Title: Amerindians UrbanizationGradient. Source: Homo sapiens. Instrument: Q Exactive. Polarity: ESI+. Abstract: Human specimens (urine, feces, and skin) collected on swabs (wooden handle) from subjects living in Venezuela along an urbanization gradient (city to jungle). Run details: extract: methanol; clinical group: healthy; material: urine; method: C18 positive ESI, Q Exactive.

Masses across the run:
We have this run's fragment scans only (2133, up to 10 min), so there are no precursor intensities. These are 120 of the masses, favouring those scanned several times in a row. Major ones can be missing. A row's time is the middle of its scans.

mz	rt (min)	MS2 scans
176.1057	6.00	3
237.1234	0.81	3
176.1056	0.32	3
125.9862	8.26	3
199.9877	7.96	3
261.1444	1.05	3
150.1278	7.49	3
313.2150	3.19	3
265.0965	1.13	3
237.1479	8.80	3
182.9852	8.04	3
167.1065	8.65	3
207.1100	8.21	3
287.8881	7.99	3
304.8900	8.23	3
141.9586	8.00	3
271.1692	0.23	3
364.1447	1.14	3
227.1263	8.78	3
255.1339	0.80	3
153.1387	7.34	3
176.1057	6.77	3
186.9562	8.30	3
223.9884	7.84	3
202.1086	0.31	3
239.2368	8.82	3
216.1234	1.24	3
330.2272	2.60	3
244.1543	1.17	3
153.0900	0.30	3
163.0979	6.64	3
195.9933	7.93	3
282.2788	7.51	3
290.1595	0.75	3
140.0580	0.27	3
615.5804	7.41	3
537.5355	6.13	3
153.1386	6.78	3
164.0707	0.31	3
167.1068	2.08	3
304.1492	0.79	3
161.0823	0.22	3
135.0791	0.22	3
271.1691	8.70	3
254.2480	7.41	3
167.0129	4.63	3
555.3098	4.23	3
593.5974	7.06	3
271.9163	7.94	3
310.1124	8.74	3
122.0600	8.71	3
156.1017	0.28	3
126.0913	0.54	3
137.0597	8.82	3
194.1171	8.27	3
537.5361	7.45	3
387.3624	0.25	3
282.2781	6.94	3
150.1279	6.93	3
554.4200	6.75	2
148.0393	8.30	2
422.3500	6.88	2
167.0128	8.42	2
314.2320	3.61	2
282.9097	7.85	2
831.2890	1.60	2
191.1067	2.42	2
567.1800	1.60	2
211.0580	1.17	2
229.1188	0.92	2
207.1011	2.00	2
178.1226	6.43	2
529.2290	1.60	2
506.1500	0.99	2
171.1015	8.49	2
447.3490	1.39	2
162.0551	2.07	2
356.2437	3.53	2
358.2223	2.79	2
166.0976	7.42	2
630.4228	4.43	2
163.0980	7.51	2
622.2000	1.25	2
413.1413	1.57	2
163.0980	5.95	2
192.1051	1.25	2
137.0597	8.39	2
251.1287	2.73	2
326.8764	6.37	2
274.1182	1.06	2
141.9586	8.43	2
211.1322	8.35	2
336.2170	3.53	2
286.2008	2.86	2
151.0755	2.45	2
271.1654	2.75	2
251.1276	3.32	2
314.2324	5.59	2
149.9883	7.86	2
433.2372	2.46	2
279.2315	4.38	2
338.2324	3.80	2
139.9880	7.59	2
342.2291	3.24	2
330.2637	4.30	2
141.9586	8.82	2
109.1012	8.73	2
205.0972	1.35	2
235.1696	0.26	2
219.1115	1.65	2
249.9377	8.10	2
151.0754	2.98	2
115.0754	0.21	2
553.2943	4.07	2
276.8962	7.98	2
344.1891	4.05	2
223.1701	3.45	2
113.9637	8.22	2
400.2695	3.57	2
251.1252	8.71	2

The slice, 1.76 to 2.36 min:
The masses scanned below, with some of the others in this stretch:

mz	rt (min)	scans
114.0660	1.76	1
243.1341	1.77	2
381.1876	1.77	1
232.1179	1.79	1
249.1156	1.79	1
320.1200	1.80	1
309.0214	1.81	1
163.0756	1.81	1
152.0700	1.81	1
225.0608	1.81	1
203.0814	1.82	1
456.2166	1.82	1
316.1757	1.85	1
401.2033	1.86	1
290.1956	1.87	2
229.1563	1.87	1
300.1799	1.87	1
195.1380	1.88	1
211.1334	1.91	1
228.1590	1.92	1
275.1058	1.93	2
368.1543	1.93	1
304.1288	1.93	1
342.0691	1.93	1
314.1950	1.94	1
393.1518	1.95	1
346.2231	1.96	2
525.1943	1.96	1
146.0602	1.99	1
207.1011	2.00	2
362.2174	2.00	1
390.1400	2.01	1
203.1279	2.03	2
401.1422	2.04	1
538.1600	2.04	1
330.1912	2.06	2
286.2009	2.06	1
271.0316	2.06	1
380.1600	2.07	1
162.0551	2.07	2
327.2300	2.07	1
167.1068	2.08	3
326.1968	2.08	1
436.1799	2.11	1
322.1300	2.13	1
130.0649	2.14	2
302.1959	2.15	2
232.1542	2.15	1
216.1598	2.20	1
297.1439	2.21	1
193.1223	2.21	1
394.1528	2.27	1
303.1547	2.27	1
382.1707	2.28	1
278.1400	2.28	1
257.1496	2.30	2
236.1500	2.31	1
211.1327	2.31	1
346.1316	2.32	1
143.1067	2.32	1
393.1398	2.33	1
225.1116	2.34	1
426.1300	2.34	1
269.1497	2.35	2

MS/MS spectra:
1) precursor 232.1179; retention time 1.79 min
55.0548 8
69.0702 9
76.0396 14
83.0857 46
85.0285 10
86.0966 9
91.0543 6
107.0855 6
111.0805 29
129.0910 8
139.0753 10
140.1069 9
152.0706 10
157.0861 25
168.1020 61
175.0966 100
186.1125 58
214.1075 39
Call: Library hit: Suberyl glycine; C10H17NO5; [M+H]+; O=C(O)CCCCCCC(=O)NCC(=O)O.
Annotated peaks: m/z 55.0548 C4H7+; m/z 69.0702 C5H9+; m/z 76.0396 C2H6NO2+; m/z 83.0857 C6H11+; m/z 111.0805 C7H11O+; m/z 129.0910 C7H13O2+; m/z 139.0753 C8H11O2+; m/z 140.1069 C8H14NO+; m/z 157.0861 C8H13O3+; m/z 168.1020 C9H14NO2+; m/z 175.0966 C8H15O4+; m/z 186.1125 C9H16NO3+; m/z 214.1075 C10H16NO4+

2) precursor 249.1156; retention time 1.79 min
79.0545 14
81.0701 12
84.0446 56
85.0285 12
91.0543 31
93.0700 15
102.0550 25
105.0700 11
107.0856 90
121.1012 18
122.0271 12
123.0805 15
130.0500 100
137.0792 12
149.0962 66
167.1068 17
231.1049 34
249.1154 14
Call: Neutral losses: H2O to 231.1049. By mass alone: 121.1012 C9H13+, 107.0856 C8H11+, 105.0700 C8H9+, 93.0700 C7H9+, 91.0543 C7H7+, 85.0285 C4H5O2+, 81.0701 C6H9+, 79.0545 C6H7+. Formula: undetermined. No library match.

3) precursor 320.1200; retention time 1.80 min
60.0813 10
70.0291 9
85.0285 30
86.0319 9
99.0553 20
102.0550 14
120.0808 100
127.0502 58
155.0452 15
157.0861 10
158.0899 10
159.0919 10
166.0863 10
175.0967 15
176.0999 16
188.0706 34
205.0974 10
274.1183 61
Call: By mass alone: 159.0919 C10H11N2+, 157.0861 C8H13O3+, 155.0452 C6H7N2O3+, 127.0502 C5H7N2O2+, 120.0808 C8H10N+, 102.0550 C4H8NO2+, 99.0553 C4H7N2O+, 85.0285 C4H5O2+, 70.0291 C3H4NO+, 60.0813 C3H10N+. Formula: undetermined. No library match.

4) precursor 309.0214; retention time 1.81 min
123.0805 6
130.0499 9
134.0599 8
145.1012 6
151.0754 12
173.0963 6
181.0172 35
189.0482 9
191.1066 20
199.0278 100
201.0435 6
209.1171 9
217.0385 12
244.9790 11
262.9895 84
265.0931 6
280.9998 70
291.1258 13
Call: Reads as calcium adduct ion (CaC11H13N2O4S+).

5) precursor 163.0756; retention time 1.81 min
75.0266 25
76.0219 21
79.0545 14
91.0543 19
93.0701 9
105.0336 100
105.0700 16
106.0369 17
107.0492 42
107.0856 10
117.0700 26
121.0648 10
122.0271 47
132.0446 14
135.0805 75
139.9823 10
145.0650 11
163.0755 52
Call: C10H11O2+; most likely C10H10O2 as [M+H]+. No structure assigned.
Annotated peaks: m/z 79.0545 C6H7+; m/z 91.0543 C7H7+; m/z 93.0701 C7H9+; m/z 105.0336 C7H5O+; m/z 105.0700 C8H9+; m/z 107.0492 C7H7O+; m/z 107.0856 C8H11+; m/z 117.0700 C9H9+; m/z 121.0648 C8H9O+; m/z 135.0805 C9H11O+; m/z 145.0650 C10H9O+; m/z 163.0755 C10H11O2+ precursor

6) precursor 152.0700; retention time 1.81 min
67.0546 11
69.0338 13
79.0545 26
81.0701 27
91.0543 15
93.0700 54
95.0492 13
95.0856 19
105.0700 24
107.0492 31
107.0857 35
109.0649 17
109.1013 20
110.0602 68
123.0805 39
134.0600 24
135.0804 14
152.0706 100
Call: C8H10NO2+; most likely C8H9NO2 as [M+H]+. No structure assigned.
Annotated peaks: m/z 67.0546 C5H7+; m/z 69.0338 C4H5O+; m/z 79.0545 C6H7+; m/z 81.0701 C6H9+; m/z 91.0543 C7H7+; m/z 93.0700 C7H9+; m/z 95.0492 C6H7O+; m/z 107.0492 C7H7O+; m/z 109.0649 C7H9O+; m/z 110.0602 C6H8NO+; m/z 134.0600 C8H8NO+; m/z 152.0706 C8H10NO2+ precursor
Possible structures for C8H9NO2 [M+H]+ (probability): 19% Acetaminophen, CC(=O)Nc1ccc(O)cc1; 11% 1,2,3,6-Tetrahydrophthalimide, O=C1NC(=O)C2CC=CCC12; 5% 2-Acetamidophenol, CC(=O)Nc1ccccc1O; 65% something else

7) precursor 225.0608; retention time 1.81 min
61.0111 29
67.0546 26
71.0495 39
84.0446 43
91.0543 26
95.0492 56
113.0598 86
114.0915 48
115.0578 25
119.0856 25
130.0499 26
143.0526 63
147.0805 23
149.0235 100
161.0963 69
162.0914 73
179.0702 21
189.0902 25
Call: By mass alone: 130.0499 C5H8NO3+, 84.0446 C4H6NO+. Formula: undetermined. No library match.

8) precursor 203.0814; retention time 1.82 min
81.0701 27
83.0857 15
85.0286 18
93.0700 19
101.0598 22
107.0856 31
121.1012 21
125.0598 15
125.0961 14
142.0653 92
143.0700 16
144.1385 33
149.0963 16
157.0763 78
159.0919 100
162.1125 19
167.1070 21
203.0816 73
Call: C11H11N2O2+; most likely C11H10N2O2 as [M+H]+. No structure assigned.
Annotated peaks: m/z 85.0286 C4H5O2+; m/z 93.0700 C7H9+; m/z 107.0856 C8H11+; m/z 125.0598 C7H9O2+; m/z 142.0653 C10H8N+; m/z 157.0763 C10H9N2+; m/z 159.0919 C10H11N2+; m/z 203.0816 C11H11N2O2+ precursor
Possible structures for C11H10N2O2 [M+H]+ (probability): 7% 2-amino-3-(1H-indol-3-yl)prop-2-enoic acid, NC(=Cc1c[nH]c2ccccc12)C(=O)O; 6% Cc1cnc2c(N)cccc2c1C(=O)O (in silico); 87% something else

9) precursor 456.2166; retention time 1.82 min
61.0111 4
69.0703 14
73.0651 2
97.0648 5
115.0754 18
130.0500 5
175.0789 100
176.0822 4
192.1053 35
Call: By mass alone: 130.0500 C5H8NO3+, 69.0703 C5H9+. Ranked ion formulas (unconfirmed): C21H34N3O6S+, score 0.46. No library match.

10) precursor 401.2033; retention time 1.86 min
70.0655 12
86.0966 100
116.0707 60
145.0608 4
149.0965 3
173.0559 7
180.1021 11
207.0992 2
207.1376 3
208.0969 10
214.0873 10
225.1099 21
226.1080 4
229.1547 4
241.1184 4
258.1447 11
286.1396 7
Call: C17H29N4O7+; most likely C17H28N4O7 as [M+H]+. No structure assigned.
Annotated peaks: m/z 70.0655 C4H8N+; m/z 86.0966 C5H12N+; m/z 116.0707 C5H10NO2+; m/z 145.0608 C5H9N2O3+; m/z 173.0559 C6H9N2O4+; m/z 180.1021 C10H14NO2+; m/z 208.0969 C11H14NO3+; m/z 214.0873 C13H12NO2+; m/z 225.1099 C10H15N3O3+•; m/z 226.1080 C11H16NO4+; m/z 241.1184 C11H17N2O4+; m/z 258.1447 C11H20N3O4+; m/z 286.1396 C12H20N3O5+

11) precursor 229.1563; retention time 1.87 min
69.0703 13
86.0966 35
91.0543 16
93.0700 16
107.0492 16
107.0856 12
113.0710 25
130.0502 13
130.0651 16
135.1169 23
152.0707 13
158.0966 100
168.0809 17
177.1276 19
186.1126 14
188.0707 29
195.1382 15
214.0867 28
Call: By mass alone: 158.0966 C11H12N+, 135.1169 C10H15+, 130.0502 C5H8NO3+, 113.0710 C5H9N2O+, 107.0856 C8H11+, 93.0700 C7H9+, 91.0543 C7H7+, 86.0966 C5H12N+, 69.0703 C5H9+. Formula: undetermined. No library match.

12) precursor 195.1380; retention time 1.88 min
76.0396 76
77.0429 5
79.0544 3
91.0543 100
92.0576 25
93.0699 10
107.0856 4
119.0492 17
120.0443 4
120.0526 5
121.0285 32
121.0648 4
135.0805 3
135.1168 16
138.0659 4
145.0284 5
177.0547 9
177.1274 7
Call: C12H19O2+; most likely C12H18O2 as [M+H]+. No structure assigned. Some main peaks are unassigned, so the spectrum may be mixed.

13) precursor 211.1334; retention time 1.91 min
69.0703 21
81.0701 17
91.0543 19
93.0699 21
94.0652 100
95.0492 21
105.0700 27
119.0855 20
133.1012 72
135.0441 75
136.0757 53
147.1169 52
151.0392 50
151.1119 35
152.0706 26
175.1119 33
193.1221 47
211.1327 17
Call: C12H19O3+; most likely C12H18O3 as [M+H]+. No structure assigned.
Annotated peaks: m/z 69.0703 C5H9+; m/z 81.0701 C6H9+; m/z 91.0543 C7H7+; m/z 93.0699 C7H9+; m/z 95.0492 C6H7O+; m/z 105.0700 C8H9+; m/z 119.0855 C9H11+; m/z 133.1012 C10H13+; m/z 147.1169 C11H15+; m/z 151.1119 C10H15O+; m/z 175.1119 C12H15O+; m/z 193.1221 C12H17O2+; m/z 211.1327 C12H19O3+ precursor
Possible structures for C12H18O3 [M+H]+ (probability): 17% Jasmonic acid, CCC=CCC1C(=O)CCC1CC(=O)O; 83% something else

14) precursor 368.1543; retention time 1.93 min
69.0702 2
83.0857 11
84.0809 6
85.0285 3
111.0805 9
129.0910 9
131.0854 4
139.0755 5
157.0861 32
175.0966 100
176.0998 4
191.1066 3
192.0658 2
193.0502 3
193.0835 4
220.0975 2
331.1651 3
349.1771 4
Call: C14H26NO10+; most likely C14H22O10 as [M+NH4]+. No structure assigned.
Annotated peaks: m/z 83.0857 C6H11+; m/z 111.0805 C7H11O+; m/z 129.0910 C7H13O2+; m/z 139.0755 C8H11O2+; m/z 157.0861 C8H13O3+; m/z 175.0966 C8H15O4+
Possible structures for C14H22O10 [M+NH4]+ (probability): 16% O=C(O)CCCCCCC(=O)OC1OC(C(=O)O)C(O)C(O)C1O (in silico); 84% something else

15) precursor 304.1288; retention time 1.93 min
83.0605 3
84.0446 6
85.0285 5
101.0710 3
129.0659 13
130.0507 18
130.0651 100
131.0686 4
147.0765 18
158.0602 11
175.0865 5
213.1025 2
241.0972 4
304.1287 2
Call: [M+H]+ of C15H17N3O4, probably indol-3-ylacetylglutamine, NC(=O)CCC(NC(=O)Cc1c[nH]c2ccccc12)C(=O)O.
Annotated peaks: m/z 84.0446 C4H6NO+; m/z 85.0285 C4H5O2+; m/z 129.0659 C5H9N2O2+; m/z 130.0507 C5H8NO3+; m/z 130.0651 C9H8N+ indolylmethyl (quinolinium); m/z 147.0765 C5H11N2O3+; m/z 158.0602 C10H8NO+; m/z 175.0865 C10H11N2O+; m/z 241.0972 C14H13N2O2+; m/z 304.1287 C15H18N3O4+ precursor
Possible structures for C15H17N3O4 [M+H]+ (probability): 72% indol-3-ylacetylglutamine, NC(=O)CCC(NC(=O)Cc1c[nH]c2ccccc12)C(=O)O; 28% something else

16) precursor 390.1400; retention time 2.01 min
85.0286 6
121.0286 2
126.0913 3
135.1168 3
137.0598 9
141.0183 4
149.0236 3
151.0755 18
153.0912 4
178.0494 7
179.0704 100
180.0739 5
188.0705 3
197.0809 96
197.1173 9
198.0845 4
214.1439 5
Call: C16H24NO10+; most likely C16H20O10 as [M+NH4]+. No structure assigned. Likely class: Organooxygen compounds.
Annotated peaks: m/z 85.0286 C4H5O2+; m/z 137.0598 C8H9O2+; m/z 151.0755 C9H11O2+; m/z 178.0494 C9H8NO3+; m/z 179.0704 C10H11O3+; m/z 197.0809 C10H13O4+; m/z 197.1173 C11H17O3+; m/z 214.1439 C11H20NO3+
Possible structures for C16H20O10 [M+NH4]+ (probability): 18% COc1cc(O)cc(CCC(=O)OC2OC(C(=O)O)C(O)C(O)C2O)c1; 82% something else

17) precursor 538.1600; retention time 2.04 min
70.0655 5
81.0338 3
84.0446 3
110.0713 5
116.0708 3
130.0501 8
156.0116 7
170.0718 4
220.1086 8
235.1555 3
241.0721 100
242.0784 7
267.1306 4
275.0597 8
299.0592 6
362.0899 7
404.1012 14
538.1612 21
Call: By mass alone: 130.0501 C5H8NO3+, 110.0713 C5H8N3+, 70.0655 C4H8N+. Formula: undetermined. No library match.

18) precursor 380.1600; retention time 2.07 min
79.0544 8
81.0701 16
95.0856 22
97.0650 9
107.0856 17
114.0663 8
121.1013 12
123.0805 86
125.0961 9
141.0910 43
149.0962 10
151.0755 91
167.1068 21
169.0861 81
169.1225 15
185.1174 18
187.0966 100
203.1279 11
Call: Ranked ion formulas (unconfirmed): C21H22N3O4+, score 0.59. The first would be C21H21N3O4 as [M+H]+. Under C21H22N3O4+: fragments: 187.0966 C9H15O4+, 169.0861 C9H13O3+, 167.1068 C10H15O2+, 151.0755 C9H11O2+, 149.0962 C10H13O+, 141.0910 C8H13O2+, 125.0961 C8H13O+, 123.0805 C8H11O+, 121.1013 C9H13+, 114.0663 C4H8N3O+, 107.0856 C8H11+, 97.0650 C6H9O+, 95.0856 C7H11+, 81.0701 C6H9+, 79.0544 C6H7+. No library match.

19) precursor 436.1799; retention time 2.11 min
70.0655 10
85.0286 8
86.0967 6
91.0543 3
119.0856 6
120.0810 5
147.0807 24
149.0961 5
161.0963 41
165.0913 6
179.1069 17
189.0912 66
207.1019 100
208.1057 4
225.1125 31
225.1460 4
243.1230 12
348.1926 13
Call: C18H30NO11+; most likely C18H26O11 as [M+NH4]+. No structure assigned.
Annotated peaks: m/z 85.0286 C4H5O2+; m/z 119.0856 C9H11+; m/z 147.0807 C10H11O+; m/z 149.0961 C10H13O+; m/z 161.0963 C11H13O+; m/z 165.0913 C10H13O2+; m/z 179.1069 C11H15O2+; m/z 189.0912 C12H13O2+; m/z 207.1019 C12H15O3+; m/z 225.1125 C12H17O4+; m/z 243.1230 C12H19O5+

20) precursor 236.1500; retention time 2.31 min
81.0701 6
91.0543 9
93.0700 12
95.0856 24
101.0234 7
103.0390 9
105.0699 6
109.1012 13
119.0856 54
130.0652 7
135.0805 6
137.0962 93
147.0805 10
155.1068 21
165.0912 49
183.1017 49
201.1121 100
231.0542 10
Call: C10H22NO5+; most likely C10H18O5 as [M+NH4]+. No structure assigned.
Annotated peaks: m/z 81.0701 C6H9+; m/z 91.0543 C7H7+; m/z 93.0700 C7H9+; m/z 95.0856 C7H11+; m/z 101.0234 C4H5O3+; m/z 103.0390 C4H7O3+; m/z 105.0699 C8H9+; m/z 109.1012 C8H13+; m/z 119.0856 C9H11+; m/z 135.0805 C9H11O+; m/z 137.0962 C9H13O+; m/z 147.0805 C10H11O+; m/z 155.1068 C9H15O2+; m/z 165.0912 C10H13O2+; m/z 183.1017 C10H15O3+; m/z 201.1121 C10H17O4+
Possible structures for C10H18O5 [M+NH4]+ (probability): 20% Hydroxysebacic acid, O=C(O)CCCCCCC(O)CC(=O)O; 4% 4-hydroxydecanedioic acid, O=C(O)CCCCCC(O)CCC(=O)O; 76% something else

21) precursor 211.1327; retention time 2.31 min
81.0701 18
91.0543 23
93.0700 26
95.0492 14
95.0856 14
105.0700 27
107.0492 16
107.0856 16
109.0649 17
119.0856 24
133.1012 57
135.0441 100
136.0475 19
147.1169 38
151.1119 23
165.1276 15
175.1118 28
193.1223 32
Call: C12H19O3+; most likely C12H18O3 as [M+H]+. No structure assigned. A better scan would help confirm this.
Annotated peaks: m/z 81.0701 C6H9+; m/z 91.0543 C7H7+; m/z 93.0700 C7H9+; m/z 95.0492 C6H7O+; m/z 95.0856 C7H11+; m/z 105.0700 C8H9+; m/z 107.0492 C7H7O+; m/z 107.0856 C8H11+; m/z 109.0649 C7H9O+; m/z 119.0856 C9H11+; m/z 133.1012 C10H13+; m/z 147.1169 C11H15+; m/z 151.1119 C10H15O+; m/z 165.1276 C11H17O+; m/z 175.1118 C12H15O+; m/z 193.1223 C12H17O2+
Possible structures for C12H18O3 [M+H]+ (probability): 18% Jasmonic acid, CCC=CCC1C(=O)CCC1CC(=O)O; 82% something else

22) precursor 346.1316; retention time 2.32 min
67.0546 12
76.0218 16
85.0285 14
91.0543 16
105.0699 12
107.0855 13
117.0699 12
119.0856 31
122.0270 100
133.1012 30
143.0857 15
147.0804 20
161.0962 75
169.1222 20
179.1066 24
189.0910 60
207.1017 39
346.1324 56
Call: C15H24NO6S+; most likely C15H23NO6S as [M+H]+. No structure assigned.
Annotated peaks: m/z 67.0546 C5H7+; m/z 76.0218 C2H6NS+; m/z 85.0285 C4H5O2+; m/z 91.0543 C7H7+; m/z 105.0699 C8H9+; m/z 107.0855 C8H11+; m/z 117.0699 C9H9+; m/z 119.0856 C9H11+; m/z 122.0270 C3H8NO2S+; m/z 133.1012 C10H13+; m/z 143.0857 C11H11+; m/z 147.0804 C10H11O+; m/z 161.0962 C11H13O+; m/z 169.1222 C10H17O2+; m/z 179.1066 C11H15O2+; m/z 189.0910 C12H13O2+; m/z 207.1017 C12H15O3+; m/z 346.1324 C15H24NO6S+ precursor

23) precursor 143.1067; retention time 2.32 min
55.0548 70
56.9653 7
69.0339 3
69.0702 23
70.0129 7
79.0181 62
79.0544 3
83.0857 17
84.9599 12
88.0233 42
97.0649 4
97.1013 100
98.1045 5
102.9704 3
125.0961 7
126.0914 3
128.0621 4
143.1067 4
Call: C8H15O2+; most likely C8H14O2 as [M+H]+. No structure assigned.
Annotated peaks: m/z 55.0548 C4H7+; m/z 69.0702 C5H9+; m/z 83.0857 C6H11+; m/z 97.1013 C7H13+; m/z 125.0961 C8H13O+; m/z 143.1067 C8H15O2+ precursor

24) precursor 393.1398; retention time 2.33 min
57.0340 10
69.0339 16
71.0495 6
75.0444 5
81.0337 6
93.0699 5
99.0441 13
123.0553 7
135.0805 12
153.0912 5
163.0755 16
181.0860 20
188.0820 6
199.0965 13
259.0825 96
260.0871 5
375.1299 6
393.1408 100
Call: C17H21N4O7+; most likely C17H20N4O7 as [M+H]+. No structure assigned. Likely class: Pteridines and derivatives.
Annotated peaks: m/z 57.0340 C3H5O+; m/z 69.0339 C4H5O+; m/z 71.0495 C4H7O+; m/z 75.0444 C3H7O2+; m/z 81.0337 C5H5O+; m/z 93.0699 C7H9+; m/z 99.0441 C5H7O2+; m/z 123.0553 C6H7N2O+; m/z 135.0805 C9H11O+; m/z 153.0912 C9H13O2+; m/z 163.0755 C10H11O2+; m/z 181.0860 C10H13O3+; m/z 188.0820 C10H10N3O+; m/z 199.0965 C10H15O4+; m/z 375.1299 C17H19N4O6+; m/z 393.1408 C17H21N4O7+ precursor
Possible structures for C17H20N4O7 [M+H]+ (probability): 6% Cc1cc2nc3c(=O)[nH]c(=O)nc-3n(CC(O)C(O)C(O)CO)c2cc1CO; 5% Riboflavol, Cc1cc2nc3c(=O)n(O)c(=O)nc-3n(CC(O)C(O)C(O)CO)c2cc1C; 3% Cc1cc2c(nc3c(=O)[nH]c(=O)nc-3n2CC(O)C(O)C(O)CO)c(O)c1C (in silico); 86% something else

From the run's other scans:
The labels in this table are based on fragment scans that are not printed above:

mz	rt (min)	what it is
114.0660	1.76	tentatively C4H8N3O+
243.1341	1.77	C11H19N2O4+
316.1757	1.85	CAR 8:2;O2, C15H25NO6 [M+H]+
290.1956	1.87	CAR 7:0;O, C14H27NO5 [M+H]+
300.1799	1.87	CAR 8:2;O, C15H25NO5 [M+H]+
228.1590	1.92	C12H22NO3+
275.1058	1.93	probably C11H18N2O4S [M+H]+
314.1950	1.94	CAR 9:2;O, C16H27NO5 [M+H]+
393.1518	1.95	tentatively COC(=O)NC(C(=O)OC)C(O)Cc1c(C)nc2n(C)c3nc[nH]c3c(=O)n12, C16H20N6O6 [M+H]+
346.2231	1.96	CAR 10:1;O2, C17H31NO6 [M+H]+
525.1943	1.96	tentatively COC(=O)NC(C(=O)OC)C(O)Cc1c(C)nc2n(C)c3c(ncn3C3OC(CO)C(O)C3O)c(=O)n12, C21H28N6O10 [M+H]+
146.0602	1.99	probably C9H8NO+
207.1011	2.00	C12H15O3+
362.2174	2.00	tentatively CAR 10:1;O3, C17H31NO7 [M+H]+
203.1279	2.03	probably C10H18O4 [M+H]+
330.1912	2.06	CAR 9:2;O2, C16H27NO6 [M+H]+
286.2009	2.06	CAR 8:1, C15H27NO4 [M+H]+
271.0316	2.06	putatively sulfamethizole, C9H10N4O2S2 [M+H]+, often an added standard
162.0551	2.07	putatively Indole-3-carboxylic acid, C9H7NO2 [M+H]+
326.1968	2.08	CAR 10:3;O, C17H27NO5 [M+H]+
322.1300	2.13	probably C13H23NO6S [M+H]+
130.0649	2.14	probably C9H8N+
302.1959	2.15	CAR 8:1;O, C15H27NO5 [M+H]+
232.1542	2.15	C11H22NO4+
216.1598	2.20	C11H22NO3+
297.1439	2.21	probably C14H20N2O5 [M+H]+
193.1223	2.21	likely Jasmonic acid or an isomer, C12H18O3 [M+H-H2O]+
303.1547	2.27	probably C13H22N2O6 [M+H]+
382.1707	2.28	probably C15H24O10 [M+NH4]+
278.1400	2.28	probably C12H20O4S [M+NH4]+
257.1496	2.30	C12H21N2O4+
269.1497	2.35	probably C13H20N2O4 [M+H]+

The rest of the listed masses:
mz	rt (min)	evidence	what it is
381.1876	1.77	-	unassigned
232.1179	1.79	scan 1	putatively Suberyl glycine, C10H17NO5 [M+H]+
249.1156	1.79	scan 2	unassigned
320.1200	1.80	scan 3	unassigned
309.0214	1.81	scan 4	probably a calcium adduct ion
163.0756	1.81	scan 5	probably C10H10O2 [M+H]+
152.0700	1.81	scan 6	probably C8H9NO2 [M+H]+
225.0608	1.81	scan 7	unassigned
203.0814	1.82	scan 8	probably C11H10N2O2 [M+H]+
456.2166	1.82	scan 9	unassigned
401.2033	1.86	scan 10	probably C17H28N4O7 [M+H]+
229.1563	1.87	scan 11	unassigned
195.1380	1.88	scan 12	probably C12H18O2 [M+H]+ (the spectrum may be mixed)
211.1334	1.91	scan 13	probably C12H18O3 [M+H]+
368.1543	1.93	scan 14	probably C14H22O10 [M+NH4]+
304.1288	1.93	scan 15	likely indol-3-ylacetylglutamine, C15H17N3O4 [M+H]+
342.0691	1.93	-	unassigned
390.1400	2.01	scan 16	probably C16H20O10 [M+NH4]+
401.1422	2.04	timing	probably [M+H-H2O]+ of the molecule that gives 436.1799 (C18H26O11)
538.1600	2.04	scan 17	unassigned
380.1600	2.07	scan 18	unassigned
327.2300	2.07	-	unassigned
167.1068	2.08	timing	probably [M+H-2H2O]+ of the molecule that gives 203.1279 (C10H18O4)
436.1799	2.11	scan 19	probably C18H26O11 [M+NH4]+
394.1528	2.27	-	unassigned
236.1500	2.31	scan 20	probably C10H18O5 [M+NH4]+
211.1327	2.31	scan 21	probably C12H18O3 [M+H]+
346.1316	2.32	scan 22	probably C15H23NO6S [M+H]+
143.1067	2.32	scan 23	probably C8H14O2 [M+H]+
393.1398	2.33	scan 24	probably C17H20N4O7 [M+H]+
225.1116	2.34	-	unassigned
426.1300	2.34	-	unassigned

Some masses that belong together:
- At 2.03 min, 2 masses probably come from one molecule, C10H18O4: 203.1279 [M+H]+ and 167.1068 [M+H-2H2O]+.
- At 2.11 min, 2 masses probably come from one molecule, C18H26O11: 436.1799 [M+NH4]+ and 401.1422 [M+H-H2O]+.